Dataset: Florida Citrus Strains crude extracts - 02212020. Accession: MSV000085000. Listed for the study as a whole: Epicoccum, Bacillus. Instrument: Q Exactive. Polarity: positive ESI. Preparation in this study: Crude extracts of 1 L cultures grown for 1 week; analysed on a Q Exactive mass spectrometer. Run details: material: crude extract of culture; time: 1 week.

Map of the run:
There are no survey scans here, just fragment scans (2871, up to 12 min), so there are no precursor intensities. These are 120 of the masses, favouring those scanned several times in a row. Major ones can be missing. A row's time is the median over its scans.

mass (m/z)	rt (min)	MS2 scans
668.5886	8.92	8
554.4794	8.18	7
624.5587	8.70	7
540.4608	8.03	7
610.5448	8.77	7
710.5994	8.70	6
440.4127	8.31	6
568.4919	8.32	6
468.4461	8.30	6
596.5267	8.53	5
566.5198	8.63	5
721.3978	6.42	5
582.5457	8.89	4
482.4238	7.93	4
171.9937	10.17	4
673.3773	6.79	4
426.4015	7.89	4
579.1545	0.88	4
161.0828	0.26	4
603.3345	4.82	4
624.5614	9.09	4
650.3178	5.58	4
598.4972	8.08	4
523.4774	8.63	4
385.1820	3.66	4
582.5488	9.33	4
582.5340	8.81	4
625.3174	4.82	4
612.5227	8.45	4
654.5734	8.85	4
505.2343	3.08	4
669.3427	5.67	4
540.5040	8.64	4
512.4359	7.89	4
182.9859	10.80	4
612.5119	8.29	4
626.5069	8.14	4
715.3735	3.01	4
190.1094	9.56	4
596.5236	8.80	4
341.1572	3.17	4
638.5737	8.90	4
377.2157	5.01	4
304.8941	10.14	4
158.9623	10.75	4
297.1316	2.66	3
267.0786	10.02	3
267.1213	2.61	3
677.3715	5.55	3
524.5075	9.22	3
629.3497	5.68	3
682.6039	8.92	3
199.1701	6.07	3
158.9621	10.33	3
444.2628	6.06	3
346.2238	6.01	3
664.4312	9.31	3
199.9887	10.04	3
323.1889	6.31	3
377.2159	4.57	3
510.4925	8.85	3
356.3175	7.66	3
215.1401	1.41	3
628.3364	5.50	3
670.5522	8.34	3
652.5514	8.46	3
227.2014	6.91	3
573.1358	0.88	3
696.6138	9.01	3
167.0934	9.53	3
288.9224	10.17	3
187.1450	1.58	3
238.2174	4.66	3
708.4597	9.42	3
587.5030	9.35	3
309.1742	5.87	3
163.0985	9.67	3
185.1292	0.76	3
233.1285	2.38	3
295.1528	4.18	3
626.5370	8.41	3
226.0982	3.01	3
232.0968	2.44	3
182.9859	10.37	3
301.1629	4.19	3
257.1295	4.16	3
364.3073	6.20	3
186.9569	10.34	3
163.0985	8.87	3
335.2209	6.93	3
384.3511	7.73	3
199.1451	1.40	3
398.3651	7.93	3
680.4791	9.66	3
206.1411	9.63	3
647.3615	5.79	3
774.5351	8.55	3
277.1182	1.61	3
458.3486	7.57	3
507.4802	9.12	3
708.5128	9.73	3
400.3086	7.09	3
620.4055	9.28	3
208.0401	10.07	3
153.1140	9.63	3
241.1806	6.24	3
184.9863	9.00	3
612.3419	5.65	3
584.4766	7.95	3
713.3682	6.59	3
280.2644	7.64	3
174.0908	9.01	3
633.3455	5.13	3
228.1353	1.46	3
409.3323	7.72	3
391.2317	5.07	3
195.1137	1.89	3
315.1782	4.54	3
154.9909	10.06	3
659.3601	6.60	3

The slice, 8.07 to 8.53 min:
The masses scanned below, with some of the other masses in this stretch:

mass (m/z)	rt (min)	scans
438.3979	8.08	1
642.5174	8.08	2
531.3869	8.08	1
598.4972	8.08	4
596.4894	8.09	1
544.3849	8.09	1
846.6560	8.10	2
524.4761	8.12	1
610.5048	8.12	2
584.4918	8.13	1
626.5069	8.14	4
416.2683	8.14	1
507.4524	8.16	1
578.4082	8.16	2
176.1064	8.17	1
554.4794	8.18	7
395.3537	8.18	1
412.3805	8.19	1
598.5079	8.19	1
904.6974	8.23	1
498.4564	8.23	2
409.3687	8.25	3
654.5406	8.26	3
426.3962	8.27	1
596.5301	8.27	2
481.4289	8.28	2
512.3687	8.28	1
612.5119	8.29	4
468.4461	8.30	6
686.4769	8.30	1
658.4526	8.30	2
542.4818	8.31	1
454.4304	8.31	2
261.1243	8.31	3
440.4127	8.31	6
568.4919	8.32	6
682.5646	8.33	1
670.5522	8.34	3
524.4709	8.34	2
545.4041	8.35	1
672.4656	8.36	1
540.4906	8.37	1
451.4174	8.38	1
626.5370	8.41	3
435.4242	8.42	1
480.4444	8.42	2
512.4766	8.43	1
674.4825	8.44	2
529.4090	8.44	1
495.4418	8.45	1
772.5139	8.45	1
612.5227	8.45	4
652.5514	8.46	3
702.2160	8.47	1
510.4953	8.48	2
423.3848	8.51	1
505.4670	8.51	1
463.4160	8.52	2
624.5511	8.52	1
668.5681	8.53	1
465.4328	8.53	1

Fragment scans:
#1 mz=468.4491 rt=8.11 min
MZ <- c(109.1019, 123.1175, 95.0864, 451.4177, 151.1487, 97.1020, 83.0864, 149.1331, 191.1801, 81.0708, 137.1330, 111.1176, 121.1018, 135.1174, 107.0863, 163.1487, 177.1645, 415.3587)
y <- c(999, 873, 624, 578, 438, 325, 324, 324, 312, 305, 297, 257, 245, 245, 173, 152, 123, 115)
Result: By mass alone: 163.1487 C12H19+, 151.1487 C11H19+, 149.1331 C11H17+, 137.1330 C10H17+, 135.1174 C10H15+, 123.1175 C9H15+, 121.1018 C9H13+, 111.1176 C8H15+, 109.1019 C8H13+, 107.0863 C8H11+, 97.1020 C7H13+, 95.0864 C7H11+, 83.0864 C6H11+, 81.0708 C6H9+.

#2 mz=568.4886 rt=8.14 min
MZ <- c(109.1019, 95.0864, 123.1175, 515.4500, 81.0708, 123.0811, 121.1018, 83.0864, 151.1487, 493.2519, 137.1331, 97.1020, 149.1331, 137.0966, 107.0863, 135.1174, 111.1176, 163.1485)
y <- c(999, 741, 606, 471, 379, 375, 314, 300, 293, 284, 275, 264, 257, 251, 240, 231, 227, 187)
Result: By mass alone: 163.1485 C12H19+, 151.1487 C11H19+, 149.1331 C11H17+, 137.1331 C10H17+, 137.0966 C9H13O+, 135.1174 C10H15+, 123.1175 C9H15+, 123.0811 C8H11O+, 121.1018 C9H13+, 111.1176 C8H15+, 109.1019 C8H13+, 107.0863 C8H11+, 97.1020 C7H13+, 95.0864 C7H11+, 83.0864 C6H11+, 81.0708 C6H9+.

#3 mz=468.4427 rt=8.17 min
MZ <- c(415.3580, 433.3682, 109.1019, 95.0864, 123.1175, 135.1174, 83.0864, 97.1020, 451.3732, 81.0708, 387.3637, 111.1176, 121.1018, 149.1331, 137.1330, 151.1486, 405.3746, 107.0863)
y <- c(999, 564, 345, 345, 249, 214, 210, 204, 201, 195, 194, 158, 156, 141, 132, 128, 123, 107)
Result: Tentative composition C29H58NO3+. The call may need more than this one scan. Estimated probability 0.75.
Assigned peaks:
- 405.3746 C27H49O2+
- 387.3637 C27H47O+
- 151.1486 C11H19+
- 149.1331 C11H17+
- 137.1330 C10H17+
- 135.1174 C10H15+
- 123.1175 C9H15+
- 121.1018 C9H13+
- 111.1176 C8H15+
- 109.1019 C8H13+
- 107.0863 C8H11+
- 97.1020 C7H13+
- 95.0864 C7H11+
- 83.0864 C6H11+
- 81.0708 C6H9+

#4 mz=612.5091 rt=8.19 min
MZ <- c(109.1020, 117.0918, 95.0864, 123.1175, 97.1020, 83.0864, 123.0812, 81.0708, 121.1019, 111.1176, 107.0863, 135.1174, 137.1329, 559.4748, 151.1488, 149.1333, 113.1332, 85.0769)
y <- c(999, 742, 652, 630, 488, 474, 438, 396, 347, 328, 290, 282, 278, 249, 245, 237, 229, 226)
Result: Ion C32H70NO9+, likely [M+NH4]+ of C32H66O9; structure open. This scan alone may not settle the call. Estimated probability 0.72.
Structure candidates for C32H66O9 [M+NH4]+, most likely first:
- CCCCCCCCCCCCCCCCOCCOCCOCCOCCOCCOCCOCCOCCO 38%
- none of these 62%
Assigned peaks:
- 151.1488 C11H19+
- 149.1333 C11H17+
- 137.1329 C10H17+
- 135.1174 C10H15+
- 123.1175 C9H15+
- 123.0812 C8H11O+
- 121.1019 C9H13+
- 117.0918 C6H13O2+
- 113.1332 C8H17+
- 111.1176 C8H15+
- 109.1020 C8H13+
- 107.0863 C8H11+
- 97.1020 C7H13+
- 95.0864 C7H11+
- 83.0864 C6H11+
- 81.0708 C6H9+

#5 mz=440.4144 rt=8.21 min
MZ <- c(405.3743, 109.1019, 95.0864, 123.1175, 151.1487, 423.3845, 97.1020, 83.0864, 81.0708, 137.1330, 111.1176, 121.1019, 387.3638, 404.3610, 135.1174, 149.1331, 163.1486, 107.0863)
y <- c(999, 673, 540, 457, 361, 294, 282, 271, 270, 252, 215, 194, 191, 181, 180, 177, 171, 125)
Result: By mass alone: 163.1486 C12H19+, 151.1487 C11H19+, 149.1331 C11H17+, 137.1330 C10H17+, 135.1174 C10H15+, 123.1175 C9H15+, 121.1019 C9H13+, 111.1176 C8H15+, 109.1019 C8H13+, 107.0863 C8H11+, 97.1020 C7H13+, 95.0864 C7H11+, 83.0864 C6H11+, 81.0708 C6H9+.

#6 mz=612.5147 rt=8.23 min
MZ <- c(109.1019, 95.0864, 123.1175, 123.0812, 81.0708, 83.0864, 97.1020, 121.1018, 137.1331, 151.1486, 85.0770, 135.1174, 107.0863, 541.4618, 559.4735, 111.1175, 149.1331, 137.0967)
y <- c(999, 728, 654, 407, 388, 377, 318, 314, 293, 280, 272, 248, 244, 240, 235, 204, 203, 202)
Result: By mass alone: 151.1486 C11H19+, 149.1331 C11H17+, 137.1331 C10H17+, 137.0967 C9H13O+, 135.1174 C10H15+, 123.1175 C9H15+, 123.0812 C8H11O+, 121.1018 C9H13+, 111.1175 C8H15+, 109.1019 C8H13+, 107.0863 C8H11+, 97.1020 C7H13+, 95.0864 C7H11+, 85.0770 C4H9N2+, 83.0864 C6H11+, 81.0708 C6H9+.

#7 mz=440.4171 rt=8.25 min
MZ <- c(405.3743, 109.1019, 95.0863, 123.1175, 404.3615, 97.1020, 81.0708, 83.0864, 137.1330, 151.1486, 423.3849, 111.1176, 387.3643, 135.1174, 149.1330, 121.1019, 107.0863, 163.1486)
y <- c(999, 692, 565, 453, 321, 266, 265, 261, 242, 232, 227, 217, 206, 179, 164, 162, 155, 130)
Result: By mass alone: 163.1486 C12H19+, 151.1486 C11H19+, 149.1330 C11H17+, 137.1330 C10H17+, 135.1174 C10H15+, 123.1175 C9H15+, 121.1019 C9H13+, 111.1176 C8H15+, 109.1019 C8H13+, 107.0863 C8H11+, 97.1020 C7H13+, 95.0863 C7H11+, 83.0864 C6H11+, 81.0708 C6H9+.

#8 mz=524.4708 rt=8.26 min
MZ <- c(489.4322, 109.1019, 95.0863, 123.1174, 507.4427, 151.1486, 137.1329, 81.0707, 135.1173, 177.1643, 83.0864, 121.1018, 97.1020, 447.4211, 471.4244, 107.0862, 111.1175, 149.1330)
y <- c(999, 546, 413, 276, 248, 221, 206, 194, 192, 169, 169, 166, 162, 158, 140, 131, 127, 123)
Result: Ion C32H62NO4+, likely [M+NH4]+ of C32H58O4; structure open. Estimated probability 0.79.
Assigned peaks:
- 507.4427 C32H59O4+ (NH3 lost)
- 489.4322 C32H57O3+ (H2O + NH3 lost)
- 447.4211 C30H55O2+ (C2H7NO2 lost)
- 177.1643 C13H21+
- 151.1486 C11H19+
- 149.1330 C11H17+
- 137.1329 C10H17+
- 135.1173 C10H15+
- 123.1174 C9H15+
- 121.1018 C9H13+
- 111.1175 C8H15+
- 109.1019 C8H13+
- 107.0862 C8H11+
- 97.1020 C7H13+
- 95.0863 C7H11+
- 83.0864 C6H11+
- 81.0707 C6H9+

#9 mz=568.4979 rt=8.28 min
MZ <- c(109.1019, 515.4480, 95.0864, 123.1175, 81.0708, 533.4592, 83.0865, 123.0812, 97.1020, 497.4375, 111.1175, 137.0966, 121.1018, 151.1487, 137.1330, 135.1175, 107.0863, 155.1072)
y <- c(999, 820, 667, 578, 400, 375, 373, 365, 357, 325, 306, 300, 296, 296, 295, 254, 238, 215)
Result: Ion C34H66NO5+, likely [M+NH4]+ of C34H62O5; structure open. Estimated probability 0.91.
Assigned peaks:
- 533.4592 C34H61O4+ (H2O + NH3 lost)
- 515.4480 C34H59O3+ (2 H2O + NH3 lost)
- 497.4375 C34H57O2+
- 155.1072 C9H15O2+
- 151.1487 C11H19+
- 137.1330 C10H17+
- 137.0966 C9H13O+
- 135.1175 C10H15+
- 123.1175 C9H15+
- 123.0812 C8H11O+
- 121.1018 C9H13+
- 111.1175 C8H15+
- 109.1019 C8H13+
- 107.0863 C8H11+
- 97.1020 C7H13+
- 95.0864 C7H11+
- 83.0865 C6H11+
- 81.0708 C6H9+

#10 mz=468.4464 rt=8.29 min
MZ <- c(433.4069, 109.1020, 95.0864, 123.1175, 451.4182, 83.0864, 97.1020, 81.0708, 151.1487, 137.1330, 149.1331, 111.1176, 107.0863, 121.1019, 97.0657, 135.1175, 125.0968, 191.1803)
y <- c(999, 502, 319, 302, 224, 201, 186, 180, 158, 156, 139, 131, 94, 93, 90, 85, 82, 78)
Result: By mass alone: 151.1487 C11H19+, 149.1331 C11H17+, 137.1330 C10H17+, 135.1175 C10H15+, 125.0968 C8H13O+, 123.1175 C9H15+, 121.1019 C9H13+, 111.1176 C8H15+, 109.1020 C8H13+, 107.0863 C8H11+, 97.1020 C7H13+, 97.0657 C6H9O+, 95.0864 C7H11+, 83.0864 C6H11+, 81.0708 C6H9+.

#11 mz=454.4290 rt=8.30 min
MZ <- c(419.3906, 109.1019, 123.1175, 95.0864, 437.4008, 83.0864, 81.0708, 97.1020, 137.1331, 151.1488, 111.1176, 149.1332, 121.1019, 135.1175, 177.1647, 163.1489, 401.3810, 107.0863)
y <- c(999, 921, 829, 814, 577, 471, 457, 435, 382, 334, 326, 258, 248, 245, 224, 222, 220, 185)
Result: By mass alone: 163.1489 C12H19+, 151.1488 C11H19+, 149.1332 C11H17+, 137.1331 C10H17+, 135.1175 C10H15+, 123.1175 C9H15+, 121.1019 C9H13+, 111.1176 C8H15+, 109.1019 C8H13+, 107.0863 C8H11+, 97.1020 C7H13+, 95.0864 C7H11+, 83.0864 C6H11+, 81.0708 C6H9+.

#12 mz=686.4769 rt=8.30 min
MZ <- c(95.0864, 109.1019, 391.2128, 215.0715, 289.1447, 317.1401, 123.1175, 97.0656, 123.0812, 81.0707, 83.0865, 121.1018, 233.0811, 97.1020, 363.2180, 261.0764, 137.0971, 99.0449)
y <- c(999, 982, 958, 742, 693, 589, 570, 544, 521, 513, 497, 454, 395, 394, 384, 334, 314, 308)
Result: Formula candidates: C37H69NO8P+, score 0.66; C39H64N3O7+, score 0.26. Top candidate: [M+H]+ of C37H68NO8P. Assuming C37H69NO8P+: fragment formulas: 363.2180 C21H31O5+, 317.1401 C18H21O5+, 289.1447 C17H21O4+, 261.0764 C14H13O5+, 233.0811 C13H13O4+, 215.0715 C13H11O3+, 137.0971 C9H13O+, 123.1175 C9H15+, 123.0812 C8H11O+, 121.1018 C9H13+, 109.1019 C8H13+, 99.0449 C5H7O2+, 97.1020 C7H13+, 97.0656 C6H9O+, 95.0864 C7H11+, 83.0865 C6H11+, 81.0707 C6H9+.

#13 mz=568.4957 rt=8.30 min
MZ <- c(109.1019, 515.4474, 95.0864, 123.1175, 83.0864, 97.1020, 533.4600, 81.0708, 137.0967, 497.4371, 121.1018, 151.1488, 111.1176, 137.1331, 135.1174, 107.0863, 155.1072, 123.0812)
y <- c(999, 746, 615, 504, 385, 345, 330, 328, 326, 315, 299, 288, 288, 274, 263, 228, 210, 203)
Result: Ion C34H66NO5+, likely [M+NH4]+ of C34H62O5; structure open. Estimated probability 0.91.
Assigned peaks:
- 533.4600 C34H61O4+ (H2O + NH3 lost)
- 515.4474 C34H59O3+ (2 H2O + NH3 lost)
- 497.4371 C34H57O2+
- 155.1072 C9H15O2+
- 151.1488 C11H19+
- 137.1331 C10H17+
- 137.0967 C9H13O+
- 135.1174 C10H15+
- 123.1175 C9H15+
- 123.0812 C8H11O+
- 121.1018 C9H13+
- 111.1176 C8H15+
- 109.1019 C8H13+
- 107.0863 C8H11+
- 97.1020 C7H13+
- 95.0864 C7H11+
- 83.0864 C6H11+
- 81.0708 C6H9+

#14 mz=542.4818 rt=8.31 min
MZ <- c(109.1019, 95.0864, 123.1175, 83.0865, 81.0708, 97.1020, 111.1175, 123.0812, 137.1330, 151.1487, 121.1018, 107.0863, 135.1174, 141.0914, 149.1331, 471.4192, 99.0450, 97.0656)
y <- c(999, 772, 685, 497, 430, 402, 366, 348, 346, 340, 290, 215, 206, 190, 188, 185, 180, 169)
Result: Ion C32H64NO5+, likely [M+NH4]+ of C32H60O5; structure open. Estimated probability 0.91.
Assigned peaks:
- 151.1487 C11H19+
- 149.1331 C11H17+
- 141.0914 C8H13O2+
- 137.1330 C10H17+
- 135.1174 C10H15+
- 123.1175 C9H15+
- 123.0812 C8H11O+
- 121.1018 C9H13+
- 111.1175 C8H15+
- 109.1019 C8H13+
- 107.0863 C8H11+
- 99.0450 C5H7O2+
- 97.1020 C7H13+
- 97.0656 C6H9O+
- 95.0864 C7H11+
- 83.0865 C6H11+
- 81.0708 C6H9+

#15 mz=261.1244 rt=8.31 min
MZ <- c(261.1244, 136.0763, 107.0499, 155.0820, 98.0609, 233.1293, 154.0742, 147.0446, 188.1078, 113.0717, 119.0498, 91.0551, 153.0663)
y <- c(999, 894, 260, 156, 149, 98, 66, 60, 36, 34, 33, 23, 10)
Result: C14H16N2O3, seen as [M+H]+. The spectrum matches cyclo(tyrosyl-prolyl), O=C1NC(Cc2ccc(O)cc2)C(=O)N2CCCC12 (MSI level 2).
Assigned peaks:
- 261.1244 C14H17N2O3+ precursor
- 233.1293 C13H17N2O2+ (CO lost)
- 188.1078 C12H14NO+ (C2H3NO2 lost)
- 155.0820 C7H11N2O2+ from *C1NC(=O)C2CCCN2C1=O
- 147.0446 C9H7O2+
- 136.0763 C8H10NO+ tyrosine immonium
- 119.0498 C8H7O+
- 113.0717 C5H9N2O+
- 107.0499 C7H7O+ hydroxybenzyl
- 98.0609 C5H8NO+

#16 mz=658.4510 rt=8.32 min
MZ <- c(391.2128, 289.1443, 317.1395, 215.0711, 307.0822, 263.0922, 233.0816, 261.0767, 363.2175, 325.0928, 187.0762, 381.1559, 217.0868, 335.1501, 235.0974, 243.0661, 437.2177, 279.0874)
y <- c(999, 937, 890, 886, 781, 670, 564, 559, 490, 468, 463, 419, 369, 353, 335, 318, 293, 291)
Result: No annotation.

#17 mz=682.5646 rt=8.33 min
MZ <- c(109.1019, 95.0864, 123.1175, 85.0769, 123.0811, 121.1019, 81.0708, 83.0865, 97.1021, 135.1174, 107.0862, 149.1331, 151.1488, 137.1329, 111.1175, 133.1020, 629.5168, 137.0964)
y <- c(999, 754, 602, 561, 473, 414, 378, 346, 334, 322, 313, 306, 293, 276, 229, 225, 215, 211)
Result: Formula candidates: C40H76NO7+, score 0.89. Top candidate: [M+H]+ of C40H75NO7. Assuming C40H76NO7+: fragments: 629.5168 C40H69O5+, 151.1488 C11H19+, 149.1331 C11H17+, 137.1329 C10H17+, 137.0964 C9H13O+, 135.1174 C10H15+, 133.1020 C10H13+, 123.1175 C9H15+, 123.0811 C8H11O+, 121.1019 C9H13+, 111.1175 C8H15+, 109.1019 C8H13+, 107.0862 C8H11+, 97.1021 C7H13+, 95.0864 C7H11+, 83.0865 C6H11+, 81.0708 C6H9+.

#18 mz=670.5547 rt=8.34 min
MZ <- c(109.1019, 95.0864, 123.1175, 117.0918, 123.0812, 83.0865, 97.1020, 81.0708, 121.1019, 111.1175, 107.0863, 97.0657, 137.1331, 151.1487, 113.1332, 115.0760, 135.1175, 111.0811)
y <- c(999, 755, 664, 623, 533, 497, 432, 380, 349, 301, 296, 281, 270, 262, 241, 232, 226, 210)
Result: By mass alone: 151.1487 C11H19+, 137.1331 C10H17+, 135.1175 C10H15+, 123.1175 C9H15+, 123.0812 C8H11O+, 121.1019 C9H13+, 117.0918 C6H13O2+, 115.0760 C6H11O2+, 113.1332 C8H17+, 111.1175 C8H15+, 111.0811 C7H11O+, 109.1019 C8H13+, 107.0863 C8H11+, 97.1020 C7H13+, 97.0657 C6H9O+, 95.0864 C7H11+, 83.0865 C6H11+, 81.0708 C6H9+. Formula candidates: C39H77NO5P+, score 0.29; C41H72N3O4+, score 0.08.

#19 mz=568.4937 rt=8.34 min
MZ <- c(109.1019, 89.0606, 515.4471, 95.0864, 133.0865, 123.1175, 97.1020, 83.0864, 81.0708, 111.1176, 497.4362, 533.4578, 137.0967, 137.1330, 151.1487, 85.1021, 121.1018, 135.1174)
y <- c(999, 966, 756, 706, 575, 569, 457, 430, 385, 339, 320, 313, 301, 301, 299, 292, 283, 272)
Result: Ion C34H66NO5+, likely [M+NH4]+ of C34H62O5; structure open. Estimated probability 0.88.
Assigned peaks:
- 533.4578 C34H61O4+ (H2O + NH3 lost)
- 515.4471 C34H59O3+ (2 H2O + NH3 lost)
- 497.4362 C34H57O2+
- 151.1487 C11H19+
- 137.1330 C10H17+
- 137.0967 C9H13O+
- 135.1174 C10H15+
- 123.1175 C9H15+
- 121.1018 C9H13+
- 111.1176 C8H15+
- 109.1019 C8H13+
- 97.1020 C7H13+
- 95.0864 C7H11+
- 85.1021 C6H13+
- 83.0864 C6H11+
- 81.0708 C6H9+

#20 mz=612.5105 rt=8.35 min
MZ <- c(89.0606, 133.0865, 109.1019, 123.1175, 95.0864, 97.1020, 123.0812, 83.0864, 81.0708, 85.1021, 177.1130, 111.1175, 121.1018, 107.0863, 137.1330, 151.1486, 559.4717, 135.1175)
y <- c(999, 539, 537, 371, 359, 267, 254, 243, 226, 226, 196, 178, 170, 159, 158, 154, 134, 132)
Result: By mass alone: 151.1486 C11H19+, 137.1330 C10H17+, 135.1175 C10H15+, 133.0865 C6H13O3+, 123.1175 C9H15+, 123.0812 C8H11O+, 121.1018 C9H13+, 111.1175 C8H15+, 109.1019 C8H13+, 107.0863 C8H11+, 97.1020 C7H13+, 95.0864 C7H11+, 89.0606 C4H9O2+, 85.1021 C6H13+, 83.0864 C6H11+, 81.0708 C6H9+. Often a marker: 133.0865 (polyethylene glycol unit), 89.0606 (polyethylene glycol unit); isomers are possible.

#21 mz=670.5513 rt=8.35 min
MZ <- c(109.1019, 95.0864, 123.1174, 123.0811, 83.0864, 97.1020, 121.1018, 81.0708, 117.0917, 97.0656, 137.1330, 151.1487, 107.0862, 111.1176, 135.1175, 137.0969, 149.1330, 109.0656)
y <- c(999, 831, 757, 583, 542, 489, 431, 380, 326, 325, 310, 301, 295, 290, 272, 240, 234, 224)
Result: By mass alone: 151.1487 C11H19+, 149.1330 C11H17+, 137.1330 C10H17+, 137.0969 C9H13O+, 135.1175 C10H15+, 123.1174 C9H15+, 123.0811 C8H11O+, 121.1018 C9H13+, 117.0917 C6H13O2+, 111.1176 C8H15+, 109.1019 C8H13+, 109.0656 C7H9O+, 107.0862 C8H11+, 97.1020 C7H13+, 97.0656 C6H9O+, 95.0864 C7H11+, 83.0864 C6H11+, 81.0708 C6H9+.

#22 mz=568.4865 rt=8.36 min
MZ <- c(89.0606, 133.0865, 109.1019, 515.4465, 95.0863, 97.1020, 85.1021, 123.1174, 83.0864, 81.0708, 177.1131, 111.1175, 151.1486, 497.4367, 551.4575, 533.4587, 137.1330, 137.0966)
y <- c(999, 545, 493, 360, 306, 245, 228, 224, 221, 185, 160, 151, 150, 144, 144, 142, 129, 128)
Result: By mass alone: 151.1486 C11H19+, 137.1330 C10H17+, 137.0966 C9H13O+, 133.0865 C6H13O3+, 123.1174 C9H15+, 111.1175 C8H15+, 109.1019 C8H13+, 97.1020 C7H13+, 95.0863 C7H11+, 89.0606 C4H9O2+, 85.1021 C6H13+, 83.0864 C6H11+, 81.0708 C6H9+. Often a marker: 133.0865 (polyethylene glycol unit), 89.0606 (polyethylene glycol unit); isomers are possible.

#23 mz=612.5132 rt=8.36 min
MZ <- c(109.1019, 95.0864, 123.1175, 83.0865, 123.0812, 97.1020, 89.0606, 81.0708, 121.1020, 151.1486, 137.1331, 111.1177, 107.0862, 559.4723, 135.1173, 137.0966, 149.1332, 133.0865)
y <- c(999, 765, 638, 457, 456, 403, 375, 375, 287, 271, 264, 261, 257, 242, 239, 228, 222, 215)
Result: By mass alone: 151.1486 C11H19+, 149.1332 C11H17+, 137.1331 C10H17+, 137.0966 C9H13O+, 135.1173 C10H15+, 133.0865 C6H13O3+, 123.1175 C9H15+, 123.0812 C8H11O+, 121.1020 C9H13+, 111.1177 C8H15+, 109.1019 C8H13+, 107.0862 C8H11+, 97.1020 C7H13+, 95.0864 C7H11+, 89.0606 C4H9O2+, 83.0865 C6H11+, 81.0708 C6H9+. Often a marker: 133.0865 (polyethylene glycol unit), 89.0606 (polyethylene glycol unit); isomers are possible.

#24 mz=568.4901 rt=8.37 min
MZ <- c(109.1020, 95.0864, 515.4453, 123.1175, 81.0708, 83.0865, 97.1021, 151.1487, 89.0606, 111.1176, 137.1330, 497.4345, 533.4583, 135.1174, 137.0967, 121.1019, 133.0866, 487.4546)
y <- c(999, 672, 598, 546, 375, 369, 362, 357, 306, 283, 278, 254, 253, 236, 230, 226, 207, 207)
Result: By mass alone: 151.1487 C11H19+, 137.1330 C10H17+, 137.0967 C9H13O+, 135.1174 C10H15+, 133.0866 C6H13O3+, 123.1175 C9H15+, 121.1019 C9H13+, 111.1176 C8H15+, 109.1020 C8H13+, 97.1021 C7H13+, 95.0864 C7H11+, 89.0606 C4H9O2+, 83.0865 C6H11+, 81.0708 C6H9+. Often a marker: 133.0866 (polyethylene glycol unit), 89.0606 (polyethylene glycol unit); isomers are possible.

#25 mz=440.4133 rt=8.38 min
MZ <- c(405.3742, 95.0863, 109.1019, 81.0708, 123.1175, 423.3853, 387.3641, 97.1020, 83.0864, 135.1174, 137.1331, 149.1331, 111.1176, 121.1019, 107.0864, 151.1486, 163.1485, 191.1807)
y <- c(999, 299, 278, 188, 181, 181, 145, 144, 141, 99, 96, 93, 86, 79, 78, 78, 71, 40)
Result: Ion C27H54NO3+, likely [M+NH4]+ of C27H50O3; structure open. Estimated probability 0.90.
Assigned peaks:
- 423.3853 C27H51O3+ (NH3 lost)
- 405.3742 C27H49O2+ (H2O + NH3 lost)
- 387.3641 C27H47O+ (2 H2O + NH3 lost)
- 163.1485 C12H19+
- 151.1486 C11H19+
- 149.1331 C11H17+
- 137.1331 C10H17+
- 135.1174 C10H15+
- 123.1175 C9H15+
- 121.1019 C9H13+
- 111.1176 C8H15+
- 109.1019 C8H13+
- 107.0864 C8H11+
- 97.1020 C7H13+
- 95.0863 C7H11+
- 83.0864 C6H11+
- 81.0708 C6H9+

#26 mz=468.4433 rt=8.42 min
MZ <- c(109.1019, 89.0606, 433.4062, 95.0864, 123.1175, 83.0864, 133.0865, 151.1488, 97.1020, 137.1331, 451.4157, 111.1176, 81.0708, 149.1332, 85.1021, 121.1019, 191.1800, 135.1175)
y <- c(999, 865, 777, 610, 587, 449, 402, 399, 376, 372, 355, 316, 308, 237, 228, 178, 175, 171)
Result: Ion C29H58NO3+, likely [M+NH4]+ of C29H54O3; structure open. Estimated probability 0.96.
Assigned peaks:
- 451.4157 C29H55O3+ (NH3 lost)
- 433.4062 C29H53O2+ (H2O + NH3 lost)
- 191.1800 C14H23+
- 151.1488 C11H19+
- 149.1332 C11H17+
- 137.1331 C10H17+
- 135.1175 C10H15+
- 123.1175 C9H15+
- 121.1019 C9H13+
- 111.1176 C8H15+
- 109.1019 C8H13+
- 97.1020 C7H13+
- 95.0864 C7H11+
- 85.1021 C6H13+
- 83.0864 C6H11+
- 81.0708 C6H9+

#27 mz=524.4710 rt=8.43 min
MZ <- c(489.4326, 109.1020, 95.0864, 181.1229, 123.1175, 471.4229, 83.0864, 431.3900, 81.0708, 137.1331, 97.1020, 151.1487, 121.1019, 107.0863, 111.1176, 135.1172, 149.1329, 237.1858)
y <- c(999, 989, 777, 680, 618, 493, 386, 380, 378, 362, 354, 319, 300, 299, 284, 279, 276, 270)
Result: Ion C32H62NO4+, likely [M+NH4]+ of C32H58O4; structure open. Estimated probability 0.77.
Assigned peaks:
- 489.4326 C32H57O3+ (H2O + NH3 lost)
- 471.4229 C32H55O2+ (2 H2O + NH3 lost)
- 431.3900 C29H51O2+
- 237.1858 C15H25O2+
- 181.1229 C11H17O2+
- 151.1487 C11H19+
- 149.1329 C11H17+
- 137.1331 C10H17+
- 135.1172 C10H15+
- 123.1175 C9H15+
- 121.1019 C9H13+
- 111.1176 C8H15+
- 109.1020 C8H13+
- 107.0863 C8H11+
- 97.1020 C7H13+
- 95.0864 C7H11+
- 83.0864 C6H11+
- 81.0708 C6H9+

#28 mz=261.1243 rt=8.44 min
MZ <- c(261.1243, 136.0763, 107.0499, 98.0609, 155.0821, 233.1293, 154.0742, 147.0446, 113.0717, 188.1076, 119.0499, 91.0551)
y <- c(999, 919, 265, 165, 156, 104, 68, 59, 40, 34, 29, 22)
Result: Neutral formula C14H16N2O3 ([M+H]+); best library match cyclo(tyrosyl-prolyl), SMILES C1CC2C(=O)NC(Cc3ccc(O)cc3)C(=O)N2C1. Belongs to Carboxylic acids and derivatives.
Assigned peaks:
- 261.1243 C14H17N2O3+ precursor
- 233.1293 C13H17N2O2+ (CO lost)
- 188.1076 C12H14NO+ (C2H3NO2 lost)
- 155.0821 C7H11N2O2+ from *C1NC(=O)C2CCCN2C1=O
- 147.0446 C9H7O2+
- 136.0763 C8H10NO+ tyrosine immonium
- 119.0499 C8H7O+
- 113.0717 C5H9N2O+
- 107.0499 C7H7O+ hydroxybenzyl
- 98.0609 C5H8NO+

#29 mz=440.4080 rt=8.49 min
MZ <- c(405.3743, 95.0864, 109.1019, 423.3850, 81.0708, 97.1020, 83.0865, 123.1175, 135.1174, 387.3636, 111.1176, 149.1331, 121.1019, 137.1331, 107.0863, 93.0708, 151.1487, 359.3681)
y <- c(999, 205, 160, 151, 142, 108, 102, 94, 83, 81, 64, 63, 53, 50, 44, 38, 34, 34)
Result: By mass alone: 149.1331 C11H17+, 137.1331 C10H17+, 135.1174 C10H15+, 123.1175 C9H15+, 121.1019 C9H13+, 111.1176 C8H15+, 109.1019 C8H13+, 97.1020 C7H13+, 95.0864 C7H11+, 83.0865 C6H11+, 81.0708 C6H9+.

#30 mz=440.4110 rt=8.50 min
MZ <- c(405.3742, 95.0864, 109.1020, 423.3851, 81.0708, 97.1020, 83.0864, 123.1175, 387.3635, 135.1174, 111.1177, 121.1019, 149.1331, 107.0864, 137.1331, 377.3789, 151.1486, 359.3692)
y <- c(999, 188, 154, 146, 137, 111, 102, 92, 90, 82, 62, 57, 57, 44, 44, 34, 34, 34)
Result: Composition C27H54NO3+; not identified further. Estimated probability 0.98.
Assigned peaks:
- 423.3851 C27H51O3+ (NH3 lost)
- 405.3742 C27H49O2+ (H2O + NH3 lost)
- 387.3635 C27H47O+ (2 H2O + NH3 lost)
- 149.1331 C11H17+
- 137.1331 C10H17+
- 135.1174 C10H15+
- 123.1175 C9H15+
- 121.1019 C9H13+
- 111.1177 C8H15+
- 109.1020 C8H13+
- 107.0864 C8H11+
- 97.1020 C7H13+
- 95.0864 C7H11+
- 83.0864 C6H11+
- 81.0708 C6H9+

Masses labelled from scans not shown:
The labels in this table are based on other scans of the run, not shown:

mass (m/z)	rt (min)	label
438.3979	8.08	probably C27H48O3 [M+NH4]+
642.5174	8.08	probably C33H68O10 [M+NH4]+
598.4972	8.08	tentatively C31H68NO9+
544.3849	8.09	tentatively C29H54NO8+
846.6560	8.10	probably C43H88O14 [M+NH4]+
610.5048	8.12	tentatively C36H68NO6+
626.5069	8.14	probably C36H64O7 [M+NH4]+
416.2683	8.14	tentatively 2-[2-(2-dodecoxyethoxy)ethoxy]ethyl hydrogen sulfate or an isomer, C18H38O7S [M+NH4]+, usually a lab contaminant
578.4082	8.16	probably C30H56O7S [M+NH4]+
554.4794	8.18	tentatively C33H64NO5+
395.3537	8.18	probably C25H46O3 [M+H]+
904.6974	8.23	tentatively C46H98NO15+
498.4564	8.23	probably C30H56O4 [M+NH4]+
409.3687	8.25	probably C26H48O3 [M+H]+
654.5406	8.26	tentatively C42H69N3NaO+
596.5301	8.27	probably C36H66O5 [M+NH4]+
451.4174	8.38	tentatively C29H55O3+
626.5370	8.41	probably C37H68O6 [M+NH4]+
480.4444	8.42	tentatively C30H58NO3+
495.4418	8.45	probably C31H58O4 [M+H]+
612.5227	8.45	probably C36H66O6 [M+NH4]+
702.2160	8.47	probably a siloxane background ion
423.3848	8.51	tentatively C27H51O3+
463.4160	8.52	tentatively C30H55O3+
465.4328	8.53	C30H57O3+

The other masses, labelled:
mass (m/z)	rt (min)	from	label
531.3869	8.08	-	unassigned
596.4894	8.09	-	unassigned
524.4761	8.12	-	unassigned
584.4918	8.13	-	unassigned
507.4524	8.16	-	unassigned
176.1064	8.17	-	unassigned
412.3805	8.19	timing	probably [M+NH4]+ of the molecule that gives 395.3537 (C25H46O3)
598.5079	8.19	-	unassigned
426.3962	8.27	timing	probably [M+NH4]+ of the molecule that gives 409.3687 (C26H48O3)
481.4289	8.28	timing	probably [M+H]+ of the molecule that gives 498.4564 (C30H56O4)
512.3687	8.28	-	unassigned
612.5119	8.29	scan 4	probably C32H66O9 [M+NH4]+
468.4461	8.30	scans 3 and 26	probably C29H54O3 [M+NH4]+
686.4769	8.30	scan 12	unassigned
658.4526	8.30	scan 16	unassigned
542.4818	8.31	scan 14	probably C32H60O5 [M+NH4]+
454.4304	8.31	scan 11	unassigned
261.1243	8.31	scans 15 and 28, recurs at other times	putatively cyclo(tyrosyl-prolyl), C14H16N2O3 [M+H]+ (perhaps background, or a peak's tail)
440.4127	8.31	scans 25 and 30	probably C27H50O3 [M+NH4]+
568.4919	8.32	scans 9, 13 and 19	probably C34H62O5 [M+NH4]+
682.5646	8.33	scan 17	unassigned
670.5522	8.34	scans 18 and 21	unassigned
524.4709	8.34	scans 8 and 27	probably C32H58O4 [M+NH4]+
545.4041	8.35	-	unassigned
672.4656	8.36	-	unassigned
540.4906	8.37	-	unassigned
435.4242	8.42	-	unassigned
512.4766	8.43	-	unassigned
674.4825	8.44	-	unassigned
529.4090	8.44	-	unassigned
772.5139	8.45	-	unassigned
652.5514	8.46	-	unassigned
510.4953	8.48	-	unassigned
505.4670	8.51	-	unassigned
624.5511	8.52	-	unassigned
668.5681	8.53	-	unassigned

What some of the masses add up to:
- At 8.18 min, 2 masses probably come from one molecule, C25H46O3: 395.3537 [M+H]+ and 412.3805 [M+NH4]+.
- At 8.23 min, 2 masses probably come from one molecule, C30H56O4: 498.4564 [M+NH4]+ and 481.4289 [M+H]+.
- At 8.25 min, 2 masses probably come from one molecule, C26H48O3: 409.3687 [M+H]+ and 426.3962 [M+NH4]+.